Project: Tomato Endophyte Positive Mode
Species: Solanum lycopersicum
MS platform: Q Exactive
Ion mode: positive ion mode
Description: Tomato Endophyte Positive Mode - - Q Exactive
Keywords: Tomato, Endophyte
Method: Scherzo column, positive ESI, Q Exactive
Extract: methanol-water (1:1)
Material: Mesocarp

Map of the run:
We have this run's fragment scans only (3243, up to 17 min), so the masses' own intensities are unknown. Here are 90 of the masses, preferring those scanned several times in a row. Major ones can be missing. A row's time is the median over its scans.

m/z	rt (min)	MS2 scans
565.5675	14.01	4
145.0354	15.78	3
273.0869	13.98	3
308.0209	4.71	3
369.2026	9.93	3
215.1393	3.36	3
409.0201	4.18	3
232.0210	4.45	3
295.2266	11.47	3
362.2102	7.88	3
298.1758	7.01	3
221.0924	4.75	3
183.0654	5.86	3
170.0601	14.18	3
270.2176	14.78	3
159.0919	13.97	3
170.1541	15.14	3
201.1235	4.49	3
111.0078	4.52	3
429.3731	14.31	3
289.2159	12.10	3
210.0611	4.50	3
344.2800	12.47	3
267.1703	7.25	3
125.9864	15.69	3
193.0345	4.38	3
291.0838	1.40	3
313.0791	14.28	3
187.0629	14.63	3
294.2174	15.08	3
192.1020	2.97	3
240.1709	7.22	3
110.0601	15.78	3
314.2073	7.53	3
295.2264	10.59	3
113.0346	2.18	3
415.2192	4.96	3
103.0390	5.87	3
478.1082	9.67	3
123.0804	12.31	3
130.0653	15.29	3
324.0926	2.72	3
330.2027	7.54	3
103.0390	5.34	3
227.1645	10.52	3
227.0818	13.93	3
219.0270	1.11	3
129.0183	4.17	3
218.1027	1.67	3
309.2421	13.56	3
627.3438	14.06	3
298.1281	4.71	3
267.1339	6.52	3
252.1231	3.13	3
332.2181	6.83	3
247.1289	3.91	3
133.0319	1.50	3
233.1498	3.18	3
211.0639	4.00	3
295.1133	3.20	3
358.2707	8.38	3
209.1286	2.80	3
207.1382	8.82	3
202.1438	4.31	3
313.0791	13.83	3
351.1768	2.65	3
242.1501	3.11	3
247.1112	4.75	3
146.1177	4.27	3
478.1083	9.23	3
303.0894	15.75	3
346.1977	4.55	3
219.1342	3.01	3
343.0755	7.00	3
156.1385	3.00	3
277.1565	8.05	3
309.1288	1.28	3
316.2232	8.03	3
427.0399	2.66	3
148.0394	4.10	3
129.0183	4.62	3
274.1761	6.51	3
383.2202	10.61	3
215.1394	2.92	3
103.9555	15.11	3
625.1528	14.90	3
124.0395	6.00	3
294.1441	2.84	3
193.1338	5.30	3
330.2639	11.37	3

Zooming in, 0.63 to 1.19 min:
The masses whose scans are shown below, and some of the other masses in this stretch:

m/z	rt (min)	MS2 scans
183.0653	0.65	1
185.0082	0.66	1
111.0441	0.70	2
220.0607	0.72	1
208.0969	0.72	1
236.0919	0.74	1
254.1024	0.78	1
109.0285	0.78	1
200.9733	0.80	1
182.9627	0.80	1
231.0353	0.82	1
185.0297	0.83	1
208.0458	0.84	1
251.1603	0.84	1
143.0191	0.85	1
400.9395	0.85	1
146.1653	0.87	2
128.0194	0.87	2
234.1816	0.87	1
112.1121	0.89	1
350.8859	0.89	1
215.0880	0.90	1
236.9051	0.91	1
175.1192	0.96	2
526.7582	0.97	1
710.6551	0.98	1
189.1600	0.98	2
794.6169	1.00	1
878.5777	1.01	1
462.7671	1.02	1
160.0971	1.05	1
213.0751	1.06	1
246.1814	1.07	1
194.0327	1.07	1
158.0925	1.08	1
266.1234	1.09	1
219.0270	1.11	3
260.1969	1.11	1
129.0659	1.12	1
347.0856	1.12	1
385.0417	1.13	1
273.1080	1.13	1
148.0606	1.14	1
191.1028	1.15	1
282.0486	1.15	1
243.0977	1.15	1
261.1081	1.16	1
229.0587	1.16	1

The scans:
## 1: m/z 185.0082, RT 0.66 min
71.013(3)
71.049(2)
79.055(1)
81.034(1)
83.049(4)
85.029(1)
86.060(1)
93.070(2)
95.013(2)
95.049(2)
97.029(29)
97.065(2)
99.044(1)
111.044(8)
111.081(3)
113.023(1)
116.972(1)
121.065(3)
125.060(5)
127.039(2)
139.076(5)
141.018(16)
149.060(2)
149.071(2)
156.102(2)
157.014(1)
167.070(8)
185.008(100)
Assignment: [M+H]+ of C7H4O6, probably Chelidonic acid, O=C(O)c1cc(=O)cc(C(=O)O)o1. Class: Pyrans.
Annotated peaks: m/z 185.008 C7H5O6+ (precursor) | m/z 157.014 C6H5O5+ loss of CO | m/z 141.018 C6H5O4+ loss of CO2 | m/z 113.023 C5H5O3+ loss of C2O3 | m/z 97.029 C5H5O2+ loss of C2O4 | m/z 95.013 C5H3O2+ loss of C2H2O4 | m/z 85.029 C4H5O2+ loss of C3O4 | m/z 71.013 C3H3O2+
Structure candidates for C7H4O6 [M+H]+, most likely first: Chelidonic acid, O=C(O)c1cc(=O)cc(C(=O)O)o1: 73% | 4-oxopyran-2,3-dicarboxylic acid, O=C(O)c1occc(=O)c1C(=O)O: 11% | not listed: 16%

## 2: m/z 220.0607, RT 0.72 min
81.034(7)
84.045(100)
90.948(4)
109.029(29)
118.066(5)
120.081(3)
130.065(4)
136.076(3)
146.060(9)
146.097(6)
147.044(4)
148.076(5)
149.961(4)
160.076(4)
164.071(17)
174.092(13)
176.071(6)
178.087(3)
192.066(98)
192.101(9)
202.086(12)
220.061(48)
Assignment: Ion formula C11H10NO4+; adduct and structure open. Class: Carboxylic acids and derivatives.
Annotated peaks: m/z 220.061 C11H10NO4+ (precursor) | m/z 192.066 C10H10NO3+ loss of CO | m/z 176.071 C10H10NO2+ loss of CO2 | m/z 164.071 C9H10NO2+ loss of C2O2 | m/z 148.076 C9H10NO+ loss of C2O3 | m/z 146.060 C9H8NO+ loss of C2H2O3 | m/z 118.066 C8H8N+ | m/z 109.029 C6H5O2+ | m/z 84.045 C4H6NO+ | m/z 81.034 C5H5O+

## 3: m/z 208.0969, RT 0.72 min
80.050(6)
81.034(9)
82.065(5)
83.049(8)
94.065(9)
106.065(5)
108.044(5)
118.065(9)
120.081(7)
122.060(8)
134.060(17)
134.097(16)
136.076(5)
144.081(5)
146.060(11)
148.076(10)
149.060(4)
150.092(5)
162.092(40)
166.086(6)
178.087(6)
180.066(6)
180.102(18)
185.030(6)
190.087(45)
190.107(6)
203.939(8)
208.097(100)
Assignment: Ion formula C11H14NO3+; adduct and structure open.
Annotated peaks: m/z 208.097 C11H14NO3+ (precursor) | m/z 190.087 C11H12NO2+ loss of H2O | m/z 180.102 C10H14NO2+ loss of CO | m/z 180.066 C9H10NO3+ loss of C2H4 | m/z 178.087 C10H12NO2+ loss of CH2O | m/z 166.086 C9H12NO2+ loss of C2H2O | m/z 162.092 C10H12NO+ loss of CH2O2 | m/z 150.092 C9H12NO+ loss of C2H2O2 | m/z 149.060 C9H9O2+ loss of C2H5NO | m/z 148.076 C9H10NO+ loss of C2H4O2 | m/z 146.060 C9H8NO+ loss of C2H6O2 | m/z 144.081 C10H10N+ loss of CH2O2 + H2O | m/z 136.076 C8H10NO+ loss of C3H4O2 | m/z 134.097 C9H12N+ loss of C2H2O3 | m/z 134.060 C8H8NO+ loss of C3H6O2 | m/z 122.060 C7H8NO+ loss of C4H6O2 | m/z 120.081 C8H10N+ loss of C3H4O3 | m/z 118.065 C8H8N+ loss of C3H6O3 | m/z 108.044 C6H6NO+ | m/z 106.065 C7H8N+ | m/z 94.065 C6H8N+ | m/z 83.049 C5H7O+ | m/z 82.065 C5H8N+ | m/z 81.034 C5H5O+ | m/z 80.050 C5H6N+

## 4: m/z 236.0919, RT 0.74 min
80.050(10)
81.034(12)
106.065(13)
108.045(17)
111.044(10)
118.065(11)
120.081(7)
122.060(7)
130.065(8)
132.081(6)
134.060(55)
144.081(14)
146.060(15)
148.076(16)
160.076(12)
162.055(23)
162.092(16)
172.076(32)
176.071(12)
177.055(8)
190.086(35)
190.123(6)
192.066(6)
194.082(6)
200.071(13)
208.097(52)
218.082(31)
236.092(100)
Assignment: Ion formula C12H14NO4+; adduct and structure open.
Annotated peaks: m/z 236.092 C12H14NO4+ (precursor) | m/z 218.082 C12H12NO3+ loss of H2O | m/z 208.097 C11H14NO3+ loss of CO | m/z 200.071 C12H10NO2+ loss of 2 H2O | m/z 194.082 C10H12NO3+ loss of C2H2O | m/z 192.066 C10H10NO3+ loss of C2H4O | m/z 190.086 C11H12NO2+ loss of CH2O2 | m/z 177.055 C10H9O3+ loss of C2H5NO | m/z 176.071 C10H10NO2+ loss of C2H4O2 | m/z 172.076 C11H10NO+ loss of CH2O2 + H2O | m/z 162.092 C10H12NO+ loss of C2H2O3 | m/z 162.055 C9H8NO2+ loss of C3H6O2 | m/z 160.076 C10H10NO+ loss of C2H4O3 | m/z 148.076 C9H10NO+ loss of C3H4O3 | m/z 146.060 C9H8NO+ loss of C3H6O3 | m/z 144.081 C10H10N+ loss of C2H4O4 | m/z 134.060 C8H8NO+ | m/z 132.081 C9H10N+ | m/z 130.065 C9H8N+ | m/z 122.060 C7H8NO+ | m/z 120.081 C8H10N+ | m/z 118.065 C8H8N+ | m/z 111.044 C6H7O2+ | m/z 108.045 C6H6NO+ | m/z 106.065 C7H8N+ | m/z 81.034 C5H5O+ | m/z 80.050 C5H6N+

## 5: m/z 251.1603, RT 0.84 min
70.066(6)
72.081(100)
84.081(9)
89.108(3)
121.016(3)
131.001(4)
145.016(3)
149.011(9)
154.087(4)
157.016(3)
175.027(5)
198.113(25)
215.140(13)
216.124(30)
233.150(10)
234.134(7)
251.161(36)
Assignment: Likely formula C10H22N2O5 ([M+H]+, ion C10H23N2O5+). Class: Organooxygen compounds.
Annotated peaks: m/z 251.161 C10H23N2O5+ (precursor) | m/z 234.134 C10H20NO5+ loss of NH3 | m/z 233.150 C10H21N2O4+ loss of H2O | m/z 216.124 C10H18NO4+ loss of H2O + NH3 | m/z 215.140 C10H19N2O3+ loss of 2 H2O | m/z 198.113 C10H16NO3+ loss of 2 H2O + NH3 | m/z 84.081 C5H10N+ | m/z 72.081 C4H10N+ | m/z 70.066 C4H8N+
Structure candidates for C10H22N2O5 [M+H]+, most likely first: NCCCCNCC(=O)C(O)C(O)C(O)CO (in silico): 5% | NCCCCNC1C(O)OC(CO)C(O)C1O (in silico): 4% | NCCCCNCC1(O)OC(CO)C(O)C1O (in silico): 4% | NCCCCNC(C=O)C(O)C(O)C(O)CO (in silico): 3% | not listed: 84%

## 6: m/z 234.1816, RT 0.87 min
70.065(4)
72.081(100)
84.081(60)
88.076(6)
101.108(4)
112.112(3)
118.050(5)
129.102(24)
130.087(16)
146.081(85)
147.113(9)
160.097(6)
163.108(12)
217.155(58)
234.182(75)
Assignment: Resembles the [M+H]+ spectrum of N1-Acetylspermidine (CC(=O)NCCCNCCCCN, m/z 188.1757); the precursor differs by +CH2O2. Likely C10H23N3O3, observed as [M+H]+. The scaffold is a hypothesis.
Annotated peaks: m/z 234.182 C10H24N3O3+ (precursor) | m/z 217.155 C10H21N2O3+ loss of NH3 | m/z 163.108 C6H15N2O3+ loss of C4H9N | m/z 160.097 C7H14NO3+ loss of C3H10N2 | m/z 147.113 C6H15N2O2+ loss of C4H9NO | m/z 146.081 C6H12NO3+ loss of C4H12N2 | m/z 130.087 C6H12NO2+ | m/z 129.102 C6H13N2O+ | m/z 118.050 C4H8NO3+ | m/z 112.112 C7H14N+ | m/z 84.081 C5H10N+ | m/z 72.081 C4H10N+ | m/z 70.065 C4H8N+

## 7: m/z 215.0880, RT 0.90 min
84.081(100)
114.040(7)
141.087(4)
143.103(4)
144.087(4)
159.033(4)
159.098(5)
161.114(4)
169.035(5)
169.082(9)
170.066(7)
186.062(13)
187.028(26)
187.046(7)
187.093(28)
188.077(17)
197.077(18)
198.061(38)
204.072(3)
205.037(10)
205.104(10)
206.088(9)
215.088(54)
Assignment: Neutral losses: NH3 to 198.061, H2O to 197.077, HCN to 188.077, CO to 187.093. No formula scored well. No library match.

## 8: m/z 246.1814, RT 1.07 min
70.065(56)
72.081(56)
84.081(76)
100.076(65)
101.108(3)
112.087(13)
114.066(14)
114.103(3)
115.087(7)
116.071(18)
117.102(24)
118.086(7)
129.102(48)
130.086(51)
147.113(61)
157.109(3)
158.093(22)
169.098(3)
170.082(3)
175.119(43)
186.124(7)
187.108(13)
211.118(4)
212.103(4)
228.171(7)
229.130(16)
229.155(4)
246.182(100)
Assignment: Ion formula C11H24N3O3+; adduct and structure open. Class: Carboxylic acids and derivatives.
Annotated peaks: m/z 246.182 C11H24N3O3+ (precursor) | m/z 229.155 C11H21N2O3+ loss of NH3 | m/z 228.171 C11H22N3O2+ loss of H2O | m/z 187.108 C8H15N2O3+ loss of C3H9N | m/z 186.124 C8H16N3O2+ loss of C3H8O | m/z 158.093 C6H12N3O2+ loss of C5H12O | m/z 147.113 C6H15N2O2+ loss of C5H9NO | m/z 130.086 C6H12NO2+ | m/z 129.102 C6H13N2O+ | m/z 118.086 C5H12NO2+ | m/z 117.102 C5H13N2O+ | m/z 116.071 C5H10NO2+ | m/z 115.087 C5H11N2O+ | m/z 114.103 C5H12N3+ | m/z 114.066 C4H8N3O+ | m/z 112.087 C5H10N3+ | m/z 100.076 C5H10NO+ | m/z 84.081 C5H10N+ | m/z 72.081 C4H10N+ | m/z 70.065 C4H8N+

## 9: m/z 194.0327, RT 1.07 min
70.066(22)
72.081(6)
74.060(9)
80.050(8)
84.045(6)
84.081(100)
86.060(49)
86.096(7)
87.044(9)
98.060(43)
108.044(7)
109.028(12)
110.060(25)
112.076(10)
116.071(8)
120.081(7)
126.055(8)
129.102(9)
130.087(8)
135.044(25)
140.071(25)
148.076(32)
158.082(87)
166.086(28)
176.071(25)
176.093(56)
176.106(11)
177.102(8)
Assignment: Tentative composition C6H9KN3O2+. Another ion of the same compound would help confirm this. Some main peaks are unassigned, so the spectrum may be mixed.

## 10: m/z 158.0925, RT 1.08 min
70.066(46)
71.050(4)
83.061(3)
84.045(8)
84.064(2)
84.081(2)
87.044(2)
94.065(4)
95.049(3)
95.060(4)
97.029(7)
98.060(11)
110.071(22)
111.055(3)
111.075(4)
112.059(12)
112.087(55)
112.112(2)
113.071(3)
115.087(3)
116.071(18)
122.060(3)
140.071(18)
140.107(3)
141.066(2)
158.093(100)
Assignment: Ion formula C6H12N3O2+; adduct and structure open.
Annotated peaks: m/z 158.093 C6H12N3O2+ (precursor) | m/z 141.066 C6H9N2O2+ loss of NH3 | m/z 116.071 C5H10NO2+ loss of CH2N2 | m/z 115.087 C5H11N2O+ loss of HNCO | m/z 113.071 C5H9N2O+ loss of CH3NO | m/z 112.087 C5H10N3+ loss of CH2O2 | m/z 111.055 C5H7N2O+ loss of CH5NO | m/z 110.071 C5H8N3+ loss of CH4O2 | m/z 98.060 C5H8NO+ loss of CH4N2O | m/z 97.029 C5H5O2+ loss of CH7N3 | m/z 95.060 C5H7N2+ loss of CH5NO2 | m/z 84.045 C4H6NO+ loss of C2H6N2O | m/z 83.061 C4H7N2+ loss of C2H5NO2 | m/z 71.050 C4H7O+ loss of C2H5N3O | m/z 70.066 C4H8N+ loss of C2H4N2O2

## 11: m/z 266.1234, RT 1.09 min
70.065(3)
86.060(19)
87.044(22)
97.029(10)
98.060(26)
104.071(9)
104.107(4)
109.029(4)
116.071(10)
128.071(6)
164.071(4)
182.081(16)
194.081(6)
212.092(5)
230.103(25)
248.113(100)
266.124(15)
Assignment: Ion formula C10H20NO7+; adduct and structure open. Class: Carboxylic acids and derivatives.
Annotated peaks: m/z 266.124 C10H20NO7+ (precursor) | m/z 248.113 C10H18NO6+ loss of H2O | m/z 230.103 C10H16NO5+ loss of 2 H2O | m/z 212.092 C10H14NO4+ loss of 3 H2O | m/z 194.081 C10H12NO3+ | m/z 182.081 C9H12NO3+ | m/z 164.071 C9H10NO2+ | m/z 128.071 C6H10NO2+ | m/z 116.071 C5H10NO2+ | m/z 109.029 C6H5O2+ | m/z 104.071 C4H10NO2+ | m/z 98.060 C5H8NO+ | m/z 97.029 C5H5O2+ | m/z 87.044 C4H7O2+ | m/z 86.060 C4H8NO+

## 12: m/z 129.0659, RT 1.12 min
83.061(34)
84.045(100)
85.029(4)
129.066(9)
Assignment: C5H10N2O3, seen as [M+H-H2O]+; assigned to Glutamine, NC(=O)CCC(N)C(=O)O. Class: Carboxylic acids and derivatives.
Annotated peaks: m/z 129.066 C5H9N2O2+ (precursor) | m/z 85.029 C4H5O2+ loss of CH4N2 | m/z 84.045 C4H6NO+ loss of CH3NO | m/z 83.061 C4H7N2+ loss of CH2O2
Structure candidates for C5H10N2O3 [M+H-H2O]+, most likely first: Glutamine, NC(=O)CCC(N)C(=O)O: 93% | not listed: 7%

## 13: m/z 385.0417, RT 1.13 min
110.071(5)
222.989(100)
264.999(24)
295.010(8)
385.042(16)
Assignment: Neutral losses: C6H10O5 to 222.989. By mass alone: 110.071 C5H8N3+. No formula scored well. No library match.

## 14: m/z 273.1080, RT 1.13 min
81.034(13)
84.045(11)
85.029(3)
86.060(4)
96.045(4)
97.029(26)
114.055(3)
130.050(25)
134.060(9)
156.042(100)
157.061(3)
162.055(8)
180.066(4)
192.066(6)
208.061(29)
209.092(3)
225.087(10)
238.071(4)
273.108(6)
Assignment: Tentative composition C11H17N2O6+.
Annotated peaks: m/z 273.108 C11H17N2O6+ (precursor) | m/z 225.087 C10H13N2O4+ loss of CH4O2 | m/z 208.061 C10H10NO4+ | m/z 192.066 C10H10NO3+ | m/z 162.055 C9H8NO2+ | m/z 156.042 C7H8O4+• | m/z 134.060 C8H8NO+ | m/z 130.050 C5H8NO3+ | m/z 97.029 C5H5O2+ | m/z 84.045 C4H6NO+ | m/z 81.034 C5H5O+

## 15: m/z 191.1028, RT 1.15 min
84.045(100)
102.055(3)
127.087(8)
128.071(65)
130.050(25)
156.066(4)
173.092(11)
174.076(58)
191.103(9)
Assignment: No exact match. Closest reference: Glutamylglycine, NC(CCC(=O)NCC(=O)O)C(=O)O ([M+H]+ 205.0819), shifted by -13.9793 (+H2 -O). Likely C7H14N2O4, observed as [M+H]+. The link is tentative.
Annotated peaks: m/z 191.103 C7H15N2O4+ (precursor) | m/z 174.076 C7H12NO4+ loss of NH3 | m/z 130.050 C5H8NO3+ loss of C2H7NO | m/z 128.071 C6H10NO2+ loss of CH5NO2 | m/z 102.055 C4H8NO2+ loss of C3H7NO2 | m/z 84.045 C4H6NO+

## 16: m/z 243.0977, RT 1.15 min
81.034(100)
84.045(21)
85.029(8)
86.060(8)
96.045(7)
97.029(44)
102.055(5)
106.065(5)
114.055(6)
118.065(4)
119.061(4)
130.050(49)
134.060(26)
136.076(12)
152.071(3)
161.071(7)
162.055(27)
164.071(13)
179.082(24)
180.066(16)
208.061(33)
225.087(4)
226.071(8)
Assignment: Ion formula C10H15N2O5+; adduct and structure open.
Annotated peaks: m/z 226.071 C10H12NO5+ loss of NH3 | m/z 225.087 C10H13N2O4+ loss of H2O | m/z 208.061 C10H10NO4+ loss of H2O + NH3 | m/z 180.066 C9H10NO3+ loss of CH5NO2 | m/z 179.082 C9H11N2O2+ loss of CH2O2 + H2O | m/z 164.071 C9H10NO2+ loss of CH5NO3 | m/z 162.055 C9H8NO2+ | m/z 161.071 C9H9N2O+ | m/z 136.076 C8H10NO+ | m/z 134.060 C8H8NO+ | m/z 130.050 C5H8NO3+ | m/z 114.055 C5H8NO2+ | m/z 106.065 C7H8N+ | m/z 102.055 C4H8NO2+ | m/z 97.029 C5H5O2+ | m/z 96.045 C5H6NO+ | m/z 86.060 C4H8NO+ | m/z 85.029 C4H5O2+ | m/z 84.045 C4H6NO+ | m/z 81.034 C5H5O+

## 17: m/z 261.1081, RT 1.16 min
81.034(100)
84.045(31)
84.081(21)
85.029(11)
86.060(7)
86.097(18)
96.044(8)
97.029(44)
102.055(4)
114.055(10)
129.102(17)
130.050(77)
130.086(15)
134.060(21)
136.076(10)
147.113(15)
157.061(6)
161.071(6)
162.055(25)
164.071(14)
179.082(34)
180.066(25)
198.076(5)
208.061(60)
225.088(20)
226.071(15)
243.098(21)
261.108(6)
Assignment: Likely formula C10H16N2O6 ([M+H]+, ion C10H17N2O6+). Class: Carboxylic acids and derivatives.
Annotated peaks: m/z 261.108 C10H17N2O6+ (precursor) | m/z 243.098 C10H15N2O5+ loss of H2O | m/z 226.071 C10H12NO5+ loss of H2O + NH3 | m/z 225.088 C10H13N2O4+ loss of 2 H2O | m/z 208.061 C10H10NO4+ loss of 2 H2O + NH3 | m/z 198.076 C9H12NO4+ loss of CH5NO2 | m/z 180.066 C9H10NO3+ | m/z 179.082 C9H11N2O2+ | m/z 164.071 C9H10NO2+ | m/z 162.055 C9H8NO2+ | m/z 161.071 C9H9N2O+ | m/z 157.061 C6H9N2O3+ | m/z 147.113 C6H15N2O2+ | m/z 136.076 C8H10NO+ | m/z 134.060 C8H8NO+ | m/z 130.086 C6H12NO2+ | m/z 130.050 C5H8NO3+ | m/z 129.102 C6H13N2O+ | m/z 114.055 C5H8NO2+ | m/z 102.055 C4H8NO2+ | m/z 97.029 C5H5O2+ | m/z 96.044 C5H6NO+ | m/z 86.097 C5H12N+ | m/z 86.060 C4H8NO+ | m/z 85.029 C4H5O2+ | m/z 84.081 C5H10N+ | m/z 84.045 C4H6NO+ | m/z 81.034 C5H5O+

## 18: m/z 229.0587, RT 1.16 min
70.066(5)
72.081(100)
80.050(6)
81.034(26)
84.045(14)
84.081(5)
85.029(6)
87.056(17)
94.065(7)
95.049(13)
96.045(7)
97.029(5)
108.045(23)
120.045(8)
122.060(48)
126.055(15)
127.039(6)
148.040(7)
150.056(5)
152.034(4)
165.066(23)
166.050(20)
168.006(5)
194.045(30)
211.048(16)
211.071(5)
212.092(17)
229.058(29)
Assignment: Elutes with scan 15, and together they fit one molecule, C7H14N2O4, as [M+H]+ there and [M+K]+ here. So this ion is probably C7H14KN2O4+.
Annotated peaks: m/z 229.058 C7H14KN2O4+ (precursor) | m/z 211.048 C7H12KN2O3+ loss of H2O | m/z 168.006 C5H7KNO3+ loss of C2H7NO | m/z 127.039 C6H7O3+ | m/z 126.055 C6H8NO2+ | m/z 122.060 C7H8NO+ | m/z 120.045 C7H6NO+ | m/z 108.045 C6H6NO+ | m/z 97.029 C5H5O2+ | m/z 96.045 C5H6NO+ | m/z 95.049 C6H7O+ | m/z 94.065 C6H8N+ | m/z 87.056 C3H7N2O+ | m/z 85.029 C4H5O2+ | m/z 84.081 C5H10N+ | m/z 84.045 C4H6NO+ | m/z 81.034 C5H5O+ | m/z 80.050 C5H6N+ | m/z 72.081 C4H10N+ | m/z 70.066 C4H8N+

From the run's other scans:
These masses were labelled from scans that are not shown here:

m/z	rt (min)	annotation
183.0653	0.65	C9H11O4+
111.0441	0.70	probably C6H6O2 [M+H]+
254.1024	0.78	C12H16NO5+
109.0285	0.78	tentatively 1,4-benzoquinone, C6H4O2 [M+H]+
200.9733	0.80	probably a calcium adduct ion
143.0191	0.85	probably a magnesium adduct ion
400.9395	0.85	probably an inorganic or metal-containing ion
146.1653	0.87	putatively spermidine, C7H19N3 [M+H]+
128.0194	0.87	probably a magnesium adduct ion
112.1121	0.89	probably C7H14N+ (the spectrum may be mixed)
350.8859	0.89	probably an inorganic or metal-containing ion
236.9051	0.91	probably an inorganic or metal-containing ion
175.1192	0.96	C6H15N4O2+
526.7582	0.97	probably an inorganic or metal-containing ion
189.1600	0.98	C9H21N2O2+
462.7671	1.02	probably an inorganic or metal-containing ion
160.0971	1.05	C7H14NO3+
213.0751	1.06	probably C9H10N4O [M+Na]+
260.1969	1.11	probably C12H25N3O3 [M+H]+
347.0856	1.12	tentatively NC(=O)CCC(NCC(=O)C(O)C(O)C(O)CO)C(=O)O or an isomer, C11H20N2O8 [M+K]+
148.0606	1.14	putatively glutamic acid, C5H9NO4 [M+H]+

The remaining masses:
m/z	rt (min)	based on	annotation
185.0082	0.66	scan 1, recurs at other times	likely Chelidonic acid, C7H4O6 [M+H]+ (perhaps background, or a peak's tail)
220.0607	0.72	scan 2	C11H10NO4+
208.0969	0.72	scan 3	C11H14NO3+
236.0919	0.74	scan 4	C12H14NO4+
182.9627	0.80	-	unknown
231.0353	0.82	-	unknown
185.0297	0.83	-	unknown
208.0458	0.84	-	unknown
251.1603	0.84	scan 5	probably C10H22N2O5 [M+H]+
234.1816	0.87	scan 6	probably C10H23N3O3 [M+H]+
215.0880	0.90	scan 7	unknown
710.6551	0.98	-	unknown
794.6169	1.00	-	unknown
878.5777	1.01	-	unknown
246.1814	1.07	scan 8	C11H24N3O3+
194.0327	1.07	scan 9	tentatively C6H9KN3O2+ (the spectrum may be mixed)
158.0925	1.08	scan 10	C6H12N3O2+
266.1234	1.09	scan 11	C10H20NO7+
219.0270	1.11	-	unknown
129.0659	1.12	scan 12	Glutamine, C5H10N2O3 [M+H-H2O]+
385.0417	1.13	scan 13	unknown
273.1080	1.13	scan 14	tentatively C11H17N2O6+
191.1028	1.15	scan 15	probably C7H14N2O4 [M+H]+
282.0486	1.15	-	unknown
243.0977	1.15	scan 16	C10H15N2O5+
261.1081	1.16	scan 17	probably C10H16N2O6 [M+H]+
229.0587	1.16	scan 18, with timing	probably [M+K]+ of the molecule that gives 191.1028 (C7H14N2O4)

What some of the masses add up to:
- At 1.15 min, 2 masses probably come from one molecule, C7H14N2O4: 191.1028 [M+H]+ and 229.0587 [M+K]+.